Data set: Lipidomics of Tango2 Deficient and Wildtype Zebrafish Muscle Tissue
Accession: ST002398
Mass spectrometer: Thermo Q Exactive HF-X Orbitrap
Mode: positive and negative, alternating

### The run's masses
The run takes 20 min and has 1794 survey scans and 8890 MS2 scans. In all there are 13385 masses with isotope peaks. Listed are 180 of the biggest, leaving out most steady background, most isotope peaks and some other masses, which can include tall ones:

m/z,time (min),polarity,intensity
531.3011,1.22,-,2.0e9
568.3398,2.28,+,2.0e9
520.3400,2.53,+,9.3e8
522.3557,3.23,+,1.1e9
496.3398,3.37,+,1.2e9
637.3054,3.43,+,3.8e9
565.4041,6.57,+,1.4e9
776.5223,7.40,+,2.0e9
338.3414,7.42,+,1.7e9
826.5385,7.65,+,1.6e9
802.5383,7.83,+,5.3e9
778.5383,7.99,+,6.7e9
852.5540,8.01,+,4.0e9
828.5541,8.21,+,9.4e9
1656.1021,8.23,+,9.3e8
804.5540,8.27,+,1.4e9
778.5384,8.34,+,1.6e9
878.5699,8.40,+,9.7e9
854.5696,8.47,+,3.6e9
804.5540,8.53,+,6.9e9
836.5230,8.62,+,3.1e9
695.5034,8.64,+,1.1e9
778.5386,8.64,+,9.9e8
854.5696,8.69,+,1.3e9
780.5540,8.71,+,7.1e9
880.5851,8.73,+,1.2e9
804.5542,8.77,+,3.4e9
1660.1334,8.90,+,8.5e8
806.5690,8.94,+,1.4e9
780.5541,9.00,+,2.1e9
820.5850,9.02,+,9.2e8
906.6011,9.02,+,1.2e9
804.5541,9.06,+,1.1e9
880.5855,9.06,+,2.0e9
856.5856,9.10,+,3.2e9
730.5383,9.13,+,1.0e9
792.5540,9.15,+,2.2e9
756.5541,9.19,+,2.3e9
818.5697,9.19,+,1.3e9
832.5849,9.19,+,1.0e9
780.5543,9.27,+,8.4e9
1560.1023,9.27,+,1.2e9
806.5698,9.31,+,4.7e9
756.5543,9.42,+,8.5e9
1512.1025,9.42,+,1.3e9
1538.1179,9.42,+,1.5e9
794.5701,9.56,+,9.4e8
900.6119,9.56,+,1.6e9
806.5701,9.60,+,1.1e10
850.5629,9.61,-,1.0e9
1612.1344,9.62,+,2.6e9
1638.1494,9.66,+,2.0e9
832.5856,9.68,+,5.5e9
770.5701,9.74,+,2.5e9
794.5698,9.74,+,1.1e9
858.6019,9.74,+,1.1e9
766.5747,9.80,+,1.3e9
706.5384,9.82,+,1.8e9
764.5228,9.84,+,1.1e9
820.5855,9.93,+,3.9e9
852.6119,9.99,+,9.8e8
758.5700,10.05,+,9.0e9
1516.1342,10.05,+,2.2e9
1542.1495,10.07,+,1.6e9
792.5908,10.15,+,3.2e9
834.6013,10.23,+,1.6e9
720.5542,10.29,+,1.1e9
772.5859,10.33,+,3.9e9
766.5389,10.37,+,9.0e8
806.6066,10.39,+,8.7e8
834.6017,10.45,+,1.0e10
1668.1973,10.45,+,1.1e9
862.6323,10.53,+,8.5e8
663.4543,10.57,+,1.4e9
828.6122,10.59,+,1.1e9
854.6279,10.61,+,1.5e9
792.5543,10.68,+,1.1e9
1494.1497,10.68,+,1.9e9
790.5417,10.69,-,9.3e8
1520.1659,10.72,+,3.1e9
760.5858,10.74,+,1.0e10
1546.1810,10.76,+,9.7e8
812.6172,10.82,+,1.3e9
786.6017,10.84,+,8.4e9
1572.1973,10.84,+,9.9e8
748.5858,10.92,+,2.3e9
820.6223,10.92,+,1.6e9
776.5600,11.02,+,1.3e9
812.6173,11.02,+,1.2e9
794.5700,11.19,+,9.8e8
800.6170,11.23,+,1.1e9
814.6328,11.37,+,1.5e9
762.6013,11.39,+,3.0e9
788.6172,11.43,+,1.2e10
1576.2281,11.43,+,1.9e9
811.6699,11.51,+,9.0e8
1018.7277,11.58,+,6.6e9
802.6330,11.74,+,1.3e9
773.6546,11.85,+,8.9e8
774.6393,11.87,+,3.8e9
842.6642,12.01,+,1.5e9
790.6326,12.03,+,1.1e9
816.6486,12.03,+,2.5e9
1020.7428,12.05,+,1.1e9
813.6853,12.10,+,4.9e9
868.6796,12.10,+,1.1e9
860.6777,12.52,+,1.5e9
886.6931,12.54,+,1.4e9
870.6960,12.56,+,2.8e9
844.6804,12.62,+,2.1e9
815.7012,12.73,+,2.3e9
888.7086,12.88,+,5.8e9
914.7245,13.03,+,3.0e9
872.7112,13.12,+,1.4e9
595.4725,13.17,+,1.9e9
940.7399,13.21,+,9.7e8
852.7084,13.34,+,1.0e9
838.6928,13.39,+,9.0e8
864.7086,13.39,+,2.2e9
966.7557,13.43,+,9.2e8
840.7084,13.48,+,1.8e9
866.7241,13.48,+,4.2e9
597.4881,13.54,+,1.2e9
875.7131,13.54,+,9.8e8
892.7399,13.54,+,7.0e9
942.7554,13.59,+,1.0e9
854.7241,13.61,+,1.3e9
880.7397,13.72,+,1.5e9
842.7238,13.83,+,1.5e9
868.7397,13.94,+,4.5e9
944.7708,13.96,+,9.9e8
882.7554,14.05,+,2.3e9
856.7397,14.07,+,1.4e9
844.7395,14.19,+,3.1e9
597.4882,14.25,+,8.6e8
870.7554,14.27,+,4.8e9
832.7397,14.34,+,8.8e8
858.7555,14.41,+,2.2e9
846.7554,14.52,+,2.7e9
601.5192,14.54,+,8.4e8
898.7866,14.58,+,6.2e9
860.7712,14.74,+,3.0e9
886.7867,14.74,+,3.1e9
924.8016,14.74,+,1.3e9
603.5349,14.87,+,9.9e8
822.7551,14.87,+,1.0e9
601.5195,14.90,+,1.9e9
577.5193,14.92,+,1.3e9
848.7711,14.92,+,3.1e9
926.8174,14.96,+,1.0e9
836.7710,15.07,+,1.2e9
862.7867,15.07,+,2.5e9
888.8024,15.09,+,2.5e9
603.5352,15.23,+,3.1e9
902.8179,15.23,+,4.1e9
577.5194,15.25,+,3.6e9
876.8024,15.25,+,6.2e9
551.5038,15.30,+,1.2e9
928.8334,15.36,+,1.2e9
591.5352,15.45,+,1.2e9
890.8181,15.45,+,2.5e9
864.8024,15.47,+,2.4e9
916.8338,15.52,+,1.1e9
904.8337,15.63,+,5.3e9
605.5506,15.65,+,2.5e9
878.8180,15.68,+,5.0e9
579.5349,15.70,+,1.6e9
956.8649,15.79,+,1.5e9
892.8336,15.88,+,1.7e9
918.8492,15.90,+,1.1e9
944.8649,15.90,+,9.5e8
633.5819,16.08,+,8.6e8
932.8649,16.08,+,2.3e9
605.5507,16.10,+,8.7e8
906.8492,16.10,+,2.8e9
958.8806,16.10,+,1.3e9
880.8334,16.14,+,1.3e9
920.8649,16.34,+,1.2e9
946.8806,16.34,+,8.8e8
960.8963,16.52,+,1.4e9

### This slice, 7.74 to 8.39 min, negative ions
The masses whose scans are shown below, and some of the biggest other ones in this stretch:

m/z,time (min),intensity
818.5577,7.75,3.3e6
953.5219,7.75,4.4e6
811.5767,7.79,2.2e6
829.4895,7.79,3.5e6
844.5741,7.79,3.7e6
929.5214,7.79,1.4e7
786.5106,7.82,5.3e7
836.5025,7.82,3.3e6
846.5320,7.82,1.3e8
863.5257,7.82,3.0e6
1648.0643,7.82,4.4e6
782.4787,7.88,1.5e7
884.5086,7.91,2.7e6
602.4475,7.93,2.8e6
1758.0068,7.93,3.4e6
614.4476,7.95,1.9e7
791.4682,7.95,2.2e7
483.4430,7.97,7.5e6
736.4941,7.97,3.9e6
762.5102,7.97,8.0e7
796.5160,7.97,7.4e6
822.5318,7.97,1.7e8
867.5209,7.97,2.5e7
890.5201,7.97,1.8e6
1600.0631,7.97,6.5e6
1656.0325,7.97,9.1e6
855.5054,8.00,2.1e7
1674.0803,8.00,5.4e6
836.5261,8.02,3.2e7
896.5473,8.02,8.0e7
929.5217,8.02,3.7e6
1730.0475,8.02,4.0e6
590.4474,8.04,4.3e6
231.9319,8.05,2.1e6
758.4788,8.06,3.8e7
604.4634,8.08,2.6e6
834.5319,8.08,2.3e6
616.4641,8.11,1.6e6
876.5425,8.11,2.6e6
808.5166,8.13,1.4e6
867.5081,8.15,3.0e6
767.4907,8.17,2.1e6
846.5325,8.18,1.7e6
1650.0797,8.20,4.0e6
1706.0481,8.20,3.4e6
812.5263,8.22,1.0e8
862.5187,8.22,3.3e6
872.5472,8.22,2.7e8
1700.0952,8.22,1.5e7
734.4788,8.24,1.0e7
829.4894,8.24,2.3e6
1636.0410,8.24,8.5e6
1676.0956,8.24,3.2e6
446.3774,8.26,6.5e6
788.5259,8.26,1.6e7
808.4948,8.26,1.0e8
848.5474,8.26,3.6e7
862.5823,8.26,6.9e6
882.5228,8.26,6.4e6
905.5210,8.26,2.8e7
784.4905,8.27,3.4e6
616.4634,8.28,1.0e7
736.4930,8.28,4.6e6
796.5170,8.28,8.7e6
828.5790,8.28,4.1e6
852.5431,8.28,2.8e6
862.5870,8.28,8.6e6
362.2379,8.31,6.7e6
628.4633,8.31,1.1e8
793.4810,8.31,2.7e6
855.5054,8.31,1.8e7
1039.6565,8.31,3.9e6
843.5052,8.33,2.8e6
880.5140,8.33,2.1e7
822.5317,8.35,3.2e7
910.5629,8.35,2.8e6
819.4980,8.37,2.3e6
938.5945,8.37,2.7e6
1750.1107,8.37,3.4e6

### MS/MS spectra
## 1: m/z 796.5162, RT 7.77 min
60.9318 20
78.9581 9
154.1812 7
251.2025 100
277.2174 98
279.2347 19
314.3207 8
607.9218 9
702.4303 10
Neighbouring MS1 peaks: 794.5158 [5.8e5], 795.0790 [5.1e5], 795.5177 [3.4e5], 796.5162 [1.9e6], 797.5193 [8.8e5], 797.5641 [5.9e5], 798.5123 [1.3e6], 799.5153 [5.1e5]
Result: Ion formula probably C43H75NO10P-. A better scan would help confirm this.
Peak formulas, by exact mass:
279.2347: C18H31O2-
277.2174: C18H29O2-
251.2025: C16H27O2-

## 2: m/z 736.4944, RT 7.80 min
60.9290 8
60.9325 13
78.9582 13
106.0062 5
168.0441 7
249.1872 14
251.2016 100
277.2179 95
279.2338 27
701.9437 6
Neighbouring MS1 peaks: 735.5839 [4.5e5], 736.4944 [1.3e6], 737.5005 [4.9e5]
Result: Ion formula probably C41H71NO8P-. Another ion of the same compound would help confirm this.
Peak formulas, by exact mass:
279.2338: C18H31O2-
277.2179: C18H29O2-
249.1872: C16H25O2-
168.0441: C4H11NO4P-

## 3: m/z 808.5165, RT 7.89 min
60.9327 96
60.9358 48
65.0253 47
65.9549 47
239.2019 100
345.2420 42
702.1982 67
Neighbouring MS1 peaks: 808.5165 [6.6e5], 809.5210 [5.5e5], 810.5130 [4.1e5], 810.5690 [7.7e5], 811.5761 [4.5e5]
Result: Ion formula probably C44H75NO10P-. Another ion of the same compound would help confirm this. Some main peaks are unassigned, so the spectrum may be mixed.

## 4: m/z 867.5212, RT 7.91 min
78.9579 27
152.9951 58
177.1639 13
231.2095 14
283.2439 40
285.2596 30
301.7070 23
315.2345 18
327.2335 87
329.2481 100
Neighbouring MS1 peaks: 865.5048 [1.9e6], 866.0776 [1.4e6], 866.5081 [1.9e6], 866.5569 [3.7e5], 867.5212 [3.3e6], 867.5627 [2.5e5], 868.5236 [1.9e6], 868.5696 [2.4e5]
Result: PG 22:5_22:6, C50H77O10P, [M-H]-; phosphatidylglycerol (or its isomer BMP) by its class-specific fragments.
Peak formulas, by exact mass:
315.2345: C21H31O2-
285.2596: C21H33-
283.2439: C21H31-

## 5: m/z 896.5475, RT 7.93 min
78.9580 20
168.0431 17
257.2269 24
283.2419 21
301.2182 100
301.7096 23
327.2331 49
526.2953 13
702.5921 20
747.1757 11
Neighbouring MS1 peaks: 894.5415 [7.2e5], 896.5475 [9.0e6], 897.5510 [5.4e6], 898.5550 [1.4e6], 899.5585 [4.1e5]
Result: Likely the lipid PE 44:11 (C49H76NO8P, [M+CH3COO]-). Another ion of the same compound would help confirm this.
Peak formulas, by exact mass:
526.2953: C27H45NO7P-
301.2182: C20H29O2-
168.0431: C4H11NO4P-

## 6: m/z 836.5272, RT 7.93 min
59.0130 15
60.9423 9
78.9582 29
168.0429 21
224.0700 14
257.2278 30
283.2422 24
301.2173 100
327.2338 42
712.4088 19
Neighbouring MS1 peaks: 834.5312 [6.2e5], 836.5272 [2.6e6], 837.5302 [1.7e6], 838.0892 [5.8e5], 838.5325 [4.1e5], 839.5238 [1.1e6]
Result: Comes out with scan 5, and together they fit one molecule, C49H76NO8P, as [M+CH3COO]- there and [M-H]- here. The ion is then C49H75NO8P-.

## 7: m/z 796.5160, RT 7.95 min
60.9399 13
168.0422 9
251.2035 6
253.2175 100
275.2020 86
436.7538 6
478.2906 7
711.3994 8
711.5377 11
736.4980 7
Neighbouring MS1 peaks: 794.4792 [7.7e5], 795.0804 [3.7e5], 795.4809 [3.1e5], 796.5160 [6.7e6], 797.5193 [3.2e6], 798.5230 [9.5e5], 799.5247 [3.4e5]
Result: Level 3: PC 16:1_18:4 | C42H74NO8P | [M+HCOO]-.
Peak formulas, by exact mass:
736.4980: C41H71NO8P- (C2H4O2 lost)
275.2020: C18H27O2-
253.2175: C16H29O2-
251.2035: C16H27O2-

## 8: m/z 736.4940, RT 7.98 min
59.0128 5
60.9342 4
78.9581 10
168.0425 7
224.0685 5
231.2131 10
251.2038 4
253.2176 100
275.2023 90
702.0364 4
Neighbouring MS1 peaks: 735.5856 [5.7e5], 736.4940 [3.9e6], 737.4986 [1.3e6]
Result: Likely formula C41H72NO8P ([M-H]-, ion C41H71NO8P-). Class: Glycerophospholipids.
Peak formulas, by exact mass:
275.2023: C18H27O2-
253.2176: C16H29O2-
231.2131: C17H27-
Candidates for C41H72NO8P [M-H]-, with the chance of each:
25% CCC=CCC=CCC=CCC=CCCCCC(=O)OC(COC(=O)CCCCCCCC=CCCCCCC)COP(=O)(O)OCCN(C)C
12% CCC=CCC=CCC=CCC=CCCCCC(=O)OCC(COP(=O)(O)OCCN(C)C)OC(=O)CCCCCCCC=CCCCCCC
63% other

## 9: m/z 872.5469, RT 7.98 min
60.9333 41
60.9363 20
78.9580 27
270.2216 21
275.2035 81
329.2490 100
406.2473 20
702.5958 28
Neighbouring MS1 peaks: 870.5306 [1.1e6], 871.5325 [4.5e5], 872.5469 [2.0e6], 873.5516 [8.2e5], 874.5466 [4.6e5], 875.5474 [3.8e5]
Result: Ion formula probably C49H79NO10P-.
Peak formulas, by exact mass:
702.5958: C48H78O3-•
329.2490: C22H33O2-
275.2035: C18H27O2-

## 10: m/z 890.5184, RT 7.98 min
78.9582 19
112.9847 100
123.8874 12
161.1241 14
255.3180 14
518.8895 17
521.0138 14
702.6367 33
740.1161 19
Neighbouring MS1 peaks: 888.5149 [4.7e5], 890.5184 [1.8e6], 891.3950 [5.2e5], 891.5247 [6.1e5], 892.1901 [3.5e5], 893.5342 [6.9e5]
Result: Ion formula probably C48H77NO12P-. A better scan would help confirm this. Some main peaks are unassigned, so the spectrum may be mixed.

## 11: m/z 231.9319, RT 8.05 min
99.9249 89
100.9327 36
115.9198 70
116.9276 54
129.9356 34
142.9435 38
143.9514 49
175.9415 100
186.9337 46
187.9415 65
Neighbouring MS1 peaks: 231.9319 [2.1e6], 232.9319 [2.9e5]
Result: Likely inorganic or metal-containing ion.

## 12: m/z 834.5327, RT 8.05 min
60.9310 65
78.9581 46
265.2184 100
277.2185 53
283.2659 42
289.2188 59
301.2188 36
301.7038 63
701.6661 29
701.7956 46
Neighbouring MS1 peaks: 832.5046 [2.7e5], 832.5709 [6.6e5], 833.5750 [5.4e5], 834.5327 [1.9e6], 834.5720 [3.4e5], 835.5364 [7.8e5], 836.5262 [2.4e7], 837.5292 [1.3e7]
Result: Ion formula probably C46H77NO10P-.
Peak formulas, by exact mass:
301.2188: C20H29O2-
289.2188: C19H29O2-
283.2659: C18H35O2-
277.2185: C18H29O2-
265.2184: C17H29O2-

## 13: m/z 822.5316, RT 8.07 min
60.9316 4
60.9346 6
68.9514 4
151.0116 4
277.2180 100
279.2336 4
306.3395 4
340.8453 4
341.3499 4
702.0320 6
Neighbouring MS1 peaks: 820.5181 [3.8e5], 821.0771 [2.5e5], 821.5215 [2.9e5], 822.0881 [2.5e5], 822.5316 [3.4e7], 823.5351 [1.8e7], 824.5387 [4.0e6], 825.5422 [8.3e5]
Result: Likely the lipid PC 36:6 (C44H76NO8P, [M+HCOO]-). A better scan would help confirm this.
Peak formulas, by exact mass:
279.2336: C18H31O2-
277.2180: C18H29O2-

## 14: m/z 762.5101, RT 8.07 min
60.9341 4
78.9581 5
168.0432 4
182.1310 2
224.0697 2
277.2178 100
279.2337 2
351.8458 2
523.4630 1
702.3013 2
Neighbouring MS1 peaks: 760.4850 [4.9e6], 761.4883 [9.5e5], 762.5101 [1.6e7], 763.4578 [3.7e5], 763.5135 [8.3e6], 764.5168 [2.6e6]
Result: Likely formula C43H74NO8P ([M-H]-, ion C43H73NO8P-). Class: Glycerophospholipids.
Peak formulas, by exact mass:
277.2178: C18H29O2-
Candidates for C43H74NO8P [M-H]-, with the chance of each:
11% CCC=CCC=CCC=CCCCCCCCC(=O)OCC(COP(=O)(O)OCCN(C)C)OC(=O)CCCCC=CCC=CCC=CCCCCC
89% other

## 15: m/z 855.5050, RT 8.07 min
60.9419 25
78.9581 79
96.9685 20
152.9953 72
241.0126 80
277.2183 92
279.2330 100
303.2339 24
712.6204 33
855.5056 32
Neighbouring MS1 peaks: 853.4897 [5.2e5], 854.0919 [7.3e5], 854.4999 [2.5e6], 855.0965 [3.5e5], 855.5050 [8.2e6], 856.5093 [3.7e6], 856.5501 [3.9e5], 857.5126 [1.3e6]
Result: The fragments point to phosphatidylinositol: PI 18:2_18:3, C45H77O13P, [M-H]-.
Peak formulas, by exact mass:
855.5056: C45H76O13P- (precursor)
303.2339: C20H31O2-
279.2330: C18H31O2-
277.2183: C18H29O2-
241.0126: C6H10O8P-

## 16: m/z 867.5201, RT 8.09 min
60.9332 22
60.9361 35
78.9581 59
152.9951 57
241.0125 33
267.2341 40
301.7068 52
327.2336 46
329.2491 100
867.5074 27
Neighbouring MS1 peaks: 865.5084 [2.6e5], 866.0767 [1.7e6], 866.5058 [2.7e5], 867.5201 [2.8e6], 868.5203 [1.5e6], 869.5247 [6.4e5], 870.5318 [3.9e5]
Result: Level 3: PG 22:5_22:6 | C50H77O10P | [M-H]-.
Peak formulas, by exact mass:
329.2491: C22H33O2-
327.2336: C22H31O2-
267.2341: C17H31O2-
241.0125: C6H10O8P-

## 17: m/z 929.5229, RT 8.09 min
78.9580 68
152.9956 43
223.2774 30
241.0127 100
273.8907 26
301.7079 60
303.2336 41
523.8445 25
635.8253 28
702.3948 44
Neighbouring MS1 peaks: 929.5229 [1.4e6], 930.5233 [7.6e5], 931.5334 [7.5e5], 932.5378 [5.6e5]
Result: Ion formula C51H78O13P-; adduct and structure open. A better scan would help confirm this.

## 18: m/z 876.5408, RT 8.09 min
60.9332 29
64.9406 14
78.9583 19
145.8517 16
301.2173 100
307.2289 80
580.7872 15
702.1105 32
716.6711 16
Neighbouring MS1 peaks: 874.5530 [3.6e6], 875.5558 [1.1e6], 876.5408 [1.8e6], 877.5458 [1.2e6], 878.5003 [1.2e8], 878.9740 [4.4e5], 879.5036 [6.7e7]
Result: Likely formula C48H80NO11P ([M-H]-, ion C48H79NO11P-).

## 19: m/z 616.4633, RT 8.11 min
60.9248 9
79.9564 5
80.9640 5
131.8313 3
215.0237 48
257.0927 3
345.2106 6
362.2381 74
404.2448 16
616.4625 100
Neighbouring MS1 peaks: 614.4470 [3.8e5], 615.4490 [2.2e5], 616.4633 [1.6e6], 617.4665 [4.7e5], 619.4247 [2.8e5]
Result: Ion formula probably C34H66NO6S-.
Peak formulas, by exact mass:
616.4625: C34H66NO6S- (precursor)
362.2381: C18H36NO4S-
345.2106: C18H33O4S-
Candidates for C34H67NO6S [M-H]-, with the chance of each:
13% Flavocristamide A, CC(C)CCCCCCCCCC=CC(O)C(CS(=O)(=O)O)NC(=O)CC(O)CCCCCCCCCCCC(C)C
9% CCCCCCCCCCCCCC=CC(O)C(CS(=O)(=O)O)NC(=O)C(O)CCCCCCCCCCCCCC
4% CCCCCCCCCCCC=CC(O)C(CS(=O)(=O)O)NC(=O)C(O)CCCCCCCCCCCCCCCC
74% other

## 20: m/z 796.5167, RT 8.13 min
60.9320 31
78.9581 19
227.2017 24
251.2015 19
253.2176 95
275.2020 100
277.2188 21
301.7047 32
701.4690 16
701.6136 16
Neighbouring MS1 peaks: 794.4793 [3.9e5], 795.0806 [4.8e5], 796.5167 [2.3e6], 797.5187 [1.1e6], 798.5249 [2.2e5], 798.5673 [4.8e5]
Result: Ion formula probably C43H75NO10P-. A better scan would help confirm this.

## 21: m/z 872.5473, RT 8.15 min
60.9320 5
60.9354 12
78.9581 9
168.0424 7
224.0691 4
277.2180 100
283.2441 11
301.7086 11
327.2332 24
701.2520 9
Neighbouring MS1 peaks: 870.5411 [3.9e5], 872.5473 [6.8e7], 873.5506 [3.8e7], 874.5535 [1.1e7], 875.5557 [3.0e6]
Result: Likely formula C48H78NO8P ([M+HCOO]-, ion C49H79NO10P-). Class: Glycerophospholipids.
Peak formulas, by exact mass:
283.2441: C21H31-
277.2180: C18H29O2-

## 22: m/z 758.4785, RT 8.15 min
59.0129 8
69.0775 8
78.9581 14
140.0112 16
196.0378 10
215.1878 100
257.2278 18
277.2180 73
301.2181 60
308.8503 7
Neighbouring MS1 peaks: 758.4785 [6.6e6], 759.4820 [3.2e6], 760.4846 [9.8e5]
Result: phosphatidylethanolamine; PE 18:3_20:5; C43H70NO8P; [M-H]-. Double-bond positions are not determined.
Peak formulas, by exact mass:
301.2181: C20H29O2-
277.2180: C18H29O2-
257.2278: C19H29-
140.0112: C6H4O4-•

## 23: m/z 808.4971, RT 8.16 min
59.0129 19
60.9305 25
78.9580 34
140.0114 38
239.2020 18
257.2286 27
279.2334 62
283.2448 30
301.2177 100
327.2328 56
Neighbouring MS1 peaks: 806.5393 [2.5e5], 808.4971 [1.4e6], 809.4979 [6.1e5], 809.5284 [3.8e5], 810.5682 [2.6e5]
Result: The fragments point to phosphatidylethanolamine: PE 20:5_22:6, C47H72NO8P, [M-H]-.
Peak formulas, by exact mass:
327.2328: C15H36O5P-
301.2177: C20H29O2-
283.2448: C21H31-
279.2334: C18H31O2-
257.2286: C19H29-
239.2020: C15H27O2-
140.0114: C6H4O4-•

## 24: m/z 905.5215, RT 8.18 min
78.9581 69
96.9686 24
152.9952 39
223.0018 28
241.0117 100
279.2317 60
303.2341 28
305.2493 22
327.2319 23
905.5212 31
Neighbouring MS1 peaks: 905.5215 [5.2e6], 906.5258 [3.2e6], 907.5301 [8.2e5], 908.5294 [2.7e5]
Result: PI 20:4_20:4, C49H79O13P, [M-H]-; phosphatidylinositol by its class-specific fragments.
Peak formulas, by exact mass:
905.5212: C49H78O13P- (precursor)
327.2319: C15H36O5P-
305.2493: C20H33O2-
303.2341: C20H31O2-
223.0018: C6H8O7P-

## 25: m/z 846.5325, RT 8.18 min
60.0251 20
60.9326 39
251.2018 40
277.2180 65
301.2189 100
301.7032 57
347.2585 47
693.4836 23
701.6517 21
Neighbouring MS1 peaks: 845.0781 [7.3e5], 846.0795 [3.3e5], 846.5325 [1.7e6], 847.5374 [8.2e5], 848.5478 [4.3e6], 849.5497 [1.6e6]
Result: Ion formula probably C47H77NO10P-. A better scan would help confirm this.

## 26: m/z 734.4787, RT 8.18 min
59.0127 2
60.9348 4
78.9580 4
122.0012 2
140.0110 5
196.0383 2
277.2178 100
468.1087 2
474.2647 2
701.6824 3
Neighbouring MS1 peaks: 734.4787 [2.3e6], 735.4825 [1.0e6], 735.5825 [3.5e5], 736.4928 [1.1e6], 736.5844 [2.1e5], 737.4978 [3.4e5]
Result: Lipid: PE 18:3_18:3 (C41H70NO8P, [M-H]-). Chain lengths come from the fragments; sn-positions and double-bond positions are open.
Peak formulas, by exact mass:
277.2178: C18H29O2-

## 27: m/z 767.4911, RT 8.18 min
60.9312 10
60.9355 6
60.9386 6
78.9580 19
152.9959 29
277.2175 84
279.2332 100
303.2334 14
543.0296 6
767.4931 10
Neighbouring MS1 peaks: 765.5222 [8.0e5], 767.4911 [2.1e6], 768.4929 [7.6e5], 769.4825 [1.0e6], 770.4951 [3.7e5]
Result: The fragments point to phosphatidylglycerol (or its isomer BMP): PG 18:2_18:3, C42H73O10P, [M-H]-.
Peak formulas, by exact mass:
767.4931: C42H72O10P- (precursor)
303.2334: C20H31O2-
279.2332: C18H31O2-
277.2175: C18H29O2-
152.9959: C3H6O5P-

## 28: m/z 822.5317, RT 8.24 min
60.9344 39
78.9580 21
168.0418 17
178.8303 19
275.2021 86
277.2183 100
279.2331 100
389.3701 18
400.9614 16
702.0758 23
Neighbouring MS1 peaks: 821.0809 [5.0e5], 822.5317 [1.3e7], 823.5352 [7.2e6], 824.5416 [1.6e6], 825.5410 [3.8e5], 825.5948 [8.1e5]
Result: Likely formula C44H76NO8P ([M+HCOO]-, ion C45H77NO10P-).
Peak formulas, by exact mass:
279.2331: C18H31O2-
277.2183: C18H29O2-
275.2021: C18H27O2-

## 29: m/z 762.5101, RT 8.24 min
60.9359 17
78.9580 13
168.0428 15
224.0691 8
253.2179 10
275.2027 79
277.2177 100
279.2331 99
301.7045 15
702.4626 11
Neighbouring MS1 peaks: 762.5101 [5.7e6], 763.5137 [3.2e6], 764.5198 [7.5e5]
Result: Likely the lipid PE 38:6 (C43H74NO8P, [M-H]-). A better scan would help confirm this.
Peak formulas, by exact mass:
279.2331: C18H31O2-
277.2177: C18H29O2-
275.2027: C18H27O2-
253.2179: C16H29O2-
168.0428: C8H8O4-•

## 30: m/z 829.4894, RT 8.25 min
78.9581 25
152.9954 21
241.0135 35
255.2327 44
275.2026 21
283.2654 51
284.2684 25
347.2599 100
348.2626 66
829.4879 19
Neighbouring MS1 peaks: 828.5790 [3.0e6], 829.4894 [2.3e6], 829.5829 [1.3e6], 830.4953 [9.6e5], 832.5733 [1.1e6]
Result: PI 34:4, C43H75O13P, [M-H]-; phosphatidylinositol by its class-specific fragments.
Peak formulas, by exact mass:
829.4879: C43H74O13P- (precursor)
347.2599: C22H35O3-
283.2654: C18H35O2-
275.2026: C18H27O2-
241.0135: C6H10O8P-

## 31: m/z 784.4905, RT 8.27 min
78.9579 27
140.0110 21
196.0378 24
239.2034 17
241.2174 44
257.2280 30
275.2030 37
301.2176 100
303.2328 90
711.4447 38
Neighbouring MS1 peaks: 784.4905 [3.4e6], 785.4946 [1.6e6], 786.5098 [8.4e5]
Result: PE 20:4_20:5, C45H72NO8P, [M-H]-; phosphatidylethanolamine by its class-specific fragments.
Peak formulas, by exact mass:
711.4447: C42H64O7P- (C3H7NO lost)
301.2176: C20H29O2-
275.2030: C18H27O2-
257.2280: C19H29-
241.2174: C15H29O2-
239.2034: C15H27O2-
196.0378: C9H8O5-•

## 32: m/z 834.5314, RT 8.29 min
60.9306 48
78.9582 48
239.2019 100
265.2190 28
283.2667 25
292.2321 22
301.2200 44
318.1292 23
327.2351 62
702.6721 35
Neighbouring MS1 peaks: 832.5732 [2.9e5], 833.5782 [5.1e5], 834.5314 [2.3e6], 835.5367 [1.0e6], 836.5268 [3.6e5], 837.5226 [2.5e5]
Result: Ion formula probably C46H77NO10P-. Class: Glycerophospholipids.
Peak formulas, by exact mass:
327.2351: C22H31O2-
301.2200: C20H29O2-
283.2667: C18H35O2-
265.2190: C17H29O2-
239.2019: C15H27O2-

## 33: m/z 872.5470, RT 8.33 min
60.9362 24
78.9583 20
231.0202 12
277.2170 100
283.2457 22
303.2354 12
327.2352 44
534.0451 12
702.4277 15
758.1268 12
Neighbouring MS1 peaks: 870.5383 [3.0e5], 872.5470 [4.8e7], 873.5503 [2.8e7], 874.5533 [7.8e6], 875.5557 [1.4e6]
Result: Ion formula C49H79NO10P-; adduct and structure open. Another ion of the same compound would help confirm this.

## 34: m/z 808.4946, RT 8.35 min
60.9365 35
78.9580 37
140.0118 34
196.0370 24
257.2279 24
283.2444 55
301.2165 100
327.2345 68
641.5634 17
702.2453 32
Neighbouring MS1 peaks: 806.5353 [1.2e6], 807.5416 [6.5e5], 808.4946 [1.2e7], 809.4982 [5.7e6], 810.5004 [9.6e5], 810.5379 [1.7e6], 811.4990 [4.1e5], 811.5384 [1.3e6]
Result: The fragments point to phosphatidylethanolamine: PE 20:5_22:6, C47H72NO8P, [M-H]-. Double-bond positions are not determined.
Peak formulas, by exact mass:
327.2345: C22H31O2-
283.2444: C21H31-
257.2279: C19H29-
140.0118: C2H7NO4P-

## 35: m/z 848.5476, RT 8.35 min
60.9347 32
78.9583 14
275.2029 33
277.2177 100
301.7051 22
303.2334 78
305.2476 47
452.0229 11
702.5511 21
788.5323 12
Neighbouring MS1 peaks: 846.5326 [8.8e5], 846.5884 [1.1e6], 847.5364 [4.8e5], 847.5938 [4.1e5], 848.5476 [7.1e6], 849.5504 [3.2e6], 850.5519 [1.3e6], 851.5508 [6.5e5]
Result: The fragments point to phosphatidylcholine: PC 18:3_20:4, C46H78NO8P, [M+HCOO]-. Chain lengths come from the fragments; sn-positions and double-bond positions are open.
Peak formulas, by exact mass:
702.5511: C46H72NO4-
303.2334: C20H31O2-
277.2177: C18H29O2-
275.2029: C18H27O2-

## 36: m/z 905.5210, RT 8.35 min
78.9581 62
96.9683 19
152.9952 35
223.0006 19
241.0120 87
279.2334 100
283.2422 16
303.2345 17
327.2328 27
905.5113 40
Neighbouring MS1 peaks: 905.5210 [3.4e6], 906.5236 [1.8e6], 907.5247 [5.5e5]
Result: PI 40:8, C49H79O13P, [M-H]-; phosphatidylinositol by its class-specific fragments.
Peak formulas, by exact mass:
327.2328: C15H36O5P-
303.2345: C20H31O2-
279.2334: C18H31O2-
241.0120: C6H10O8P-

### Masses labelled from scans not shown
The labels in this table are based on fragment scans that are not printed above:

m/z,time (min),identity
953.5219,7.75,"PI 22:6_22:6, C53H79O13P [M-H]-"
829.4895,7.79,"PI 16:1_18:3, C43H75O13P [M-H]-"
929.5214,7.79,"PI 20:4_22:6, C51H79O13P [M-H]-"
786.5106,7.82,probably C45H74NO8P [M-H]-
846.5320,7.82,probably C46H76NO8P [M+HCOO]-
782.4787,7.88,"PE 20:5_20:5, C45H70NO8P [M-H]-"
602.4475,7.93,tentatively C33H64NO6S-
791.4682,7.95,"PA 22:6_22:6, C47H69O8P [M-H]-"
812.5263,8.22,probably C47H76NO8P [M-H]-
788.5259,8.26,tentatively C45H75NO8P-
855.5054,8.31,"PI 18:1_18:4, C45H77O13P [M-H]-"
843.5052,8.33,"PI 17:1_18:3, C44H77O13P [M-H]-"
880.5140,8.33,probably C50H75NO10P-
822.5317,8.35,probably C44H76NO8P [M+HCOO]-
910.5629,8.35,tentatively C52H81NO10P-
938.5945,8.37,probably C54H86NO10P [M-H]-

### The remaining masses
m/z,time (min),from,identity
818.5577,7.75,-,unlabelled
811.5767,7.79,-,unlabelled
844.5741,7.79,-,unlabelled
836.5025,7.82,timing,probably [M+Cl]- of the molecule that gives 846.5320 (C46H76NO8P)
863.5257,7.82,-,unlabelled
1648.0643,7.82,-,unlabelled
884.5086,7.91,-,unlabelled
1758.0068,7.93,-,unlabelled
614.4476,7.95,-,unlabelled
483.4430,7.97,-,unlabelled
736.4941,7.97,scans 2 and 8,probably C41H72NO8P [M-H]-
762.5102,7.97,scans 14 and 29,"likely PE 38:6, C43H74NO8P [M-H]-"
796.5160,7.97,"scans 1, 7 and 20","PC 16:1_18:4, C42H74NO8P [M+HCOO]-"
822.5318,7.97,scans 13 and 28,"likely PC 36:6, C44H76NO8P [M+HCOO]-"
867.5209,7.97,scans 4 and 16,"PG 22:5_22:6 or its isomer BMP, C50H77O10P [M-H]-"
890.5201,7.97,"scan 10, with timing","tentatively C48H77NO12P- (the spectrum may be mixed), though it may just be [M+HCOO+HCOONa]- of the molecule that gives 822.5318 (likely PC 36:6)"
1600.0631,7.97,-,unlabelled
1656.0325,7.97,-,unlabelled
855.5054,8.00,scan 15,"PI 18:2_18:3, C45H77O13P [M-H]-"
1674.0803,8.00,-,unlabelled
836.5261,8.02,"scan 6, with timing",probably [M-H]- of the molecule that gives 896.5473 (likely PE 44:11)
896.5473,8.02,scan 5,"likely PE 44:11, C49H76NO8P [M+CH3COO]-"
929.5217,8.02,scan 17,probably C51H78O13P-
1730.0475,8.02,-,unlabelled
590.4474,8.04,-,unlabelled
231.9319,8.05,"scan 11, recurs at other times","probably an inorganic or metal-containing ion (perhaps background, or a peak's tail)"
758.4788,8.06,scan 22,"PE 18:3_20:5, C43H70NO8P [M-H]-"
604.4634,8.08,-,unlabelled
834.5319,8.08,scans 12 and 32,tentatively C46H77NO10P-
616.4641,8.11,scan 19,tentatively C34H66NO6S-
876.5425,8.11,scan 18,probably C48H80NO11P [M-H]-
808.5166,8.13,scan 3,tentatively C44H75NO10P- (the spectrum may be mixed)
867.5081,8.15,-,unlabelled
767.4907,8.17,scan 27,"PG 18:2_18:3 or its isomer BMP, C42H73O10P [M-H]-"
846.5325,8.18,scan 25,tentatively C47H77NO10P-
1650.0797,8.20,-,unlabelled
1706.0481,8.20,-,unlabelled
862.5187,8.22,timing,probably [M+Cl]- of the molecule that gives 872.5472 (C48H78NO8P)
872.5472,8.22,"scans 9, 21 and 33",probably C48H78NO8P [M+HCOO]-
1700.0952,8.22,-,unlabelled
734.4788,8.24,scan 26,"PE 18:3_18:3, C41H70NO8P [M-H]-"
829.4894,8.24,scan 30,"PI 34:4, C43H75O13P [M-H]-"
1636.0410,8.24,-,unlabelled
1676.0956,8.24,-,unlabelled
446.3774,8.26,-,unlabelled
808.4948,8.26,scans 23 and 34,"PE 20:5_22:6, C47H72NO8P [M-H]-"
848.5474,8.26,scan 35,"PC 18:3_20:4, C46H78NO8P [M+HCOO]-"
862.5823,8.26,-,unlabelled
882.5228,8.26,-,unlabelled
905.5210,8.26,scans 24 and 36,"PI 20:4_20:4, C49H79O13P [M-H]-"
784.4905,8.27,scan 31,"PE 20:4_20:5, C45H72NO8P [M-H]-"
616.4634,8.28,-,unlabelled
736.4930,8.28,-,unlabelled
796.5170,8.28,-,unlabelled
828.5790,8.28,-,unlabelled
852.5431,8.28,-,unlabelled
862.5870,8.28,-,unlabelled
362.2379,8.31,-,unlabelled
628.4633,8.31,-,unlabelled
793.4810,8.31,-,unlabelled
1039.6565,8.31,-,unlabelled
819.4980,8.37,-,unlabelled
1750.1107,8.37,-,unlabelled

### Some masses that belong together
- At 7.82 min, 2 masses probably come from one molecule, C46H76NO8P: 846.5320 [M+HCOO]- and 836.5025 [M+Cl]-.
- At 8.02 min, 2 masses probably come from one molecule, likely PE 44:11 (C49H76NO8P): 896.5473 [M+CH3COO]- and 836.5261 [M-H]-.
- At 8.22 min, 2 masses probably come from one molecule, C48H78NO8P: 872.5472 [M+HCOO]- and 862.5187 [M+Cl]-.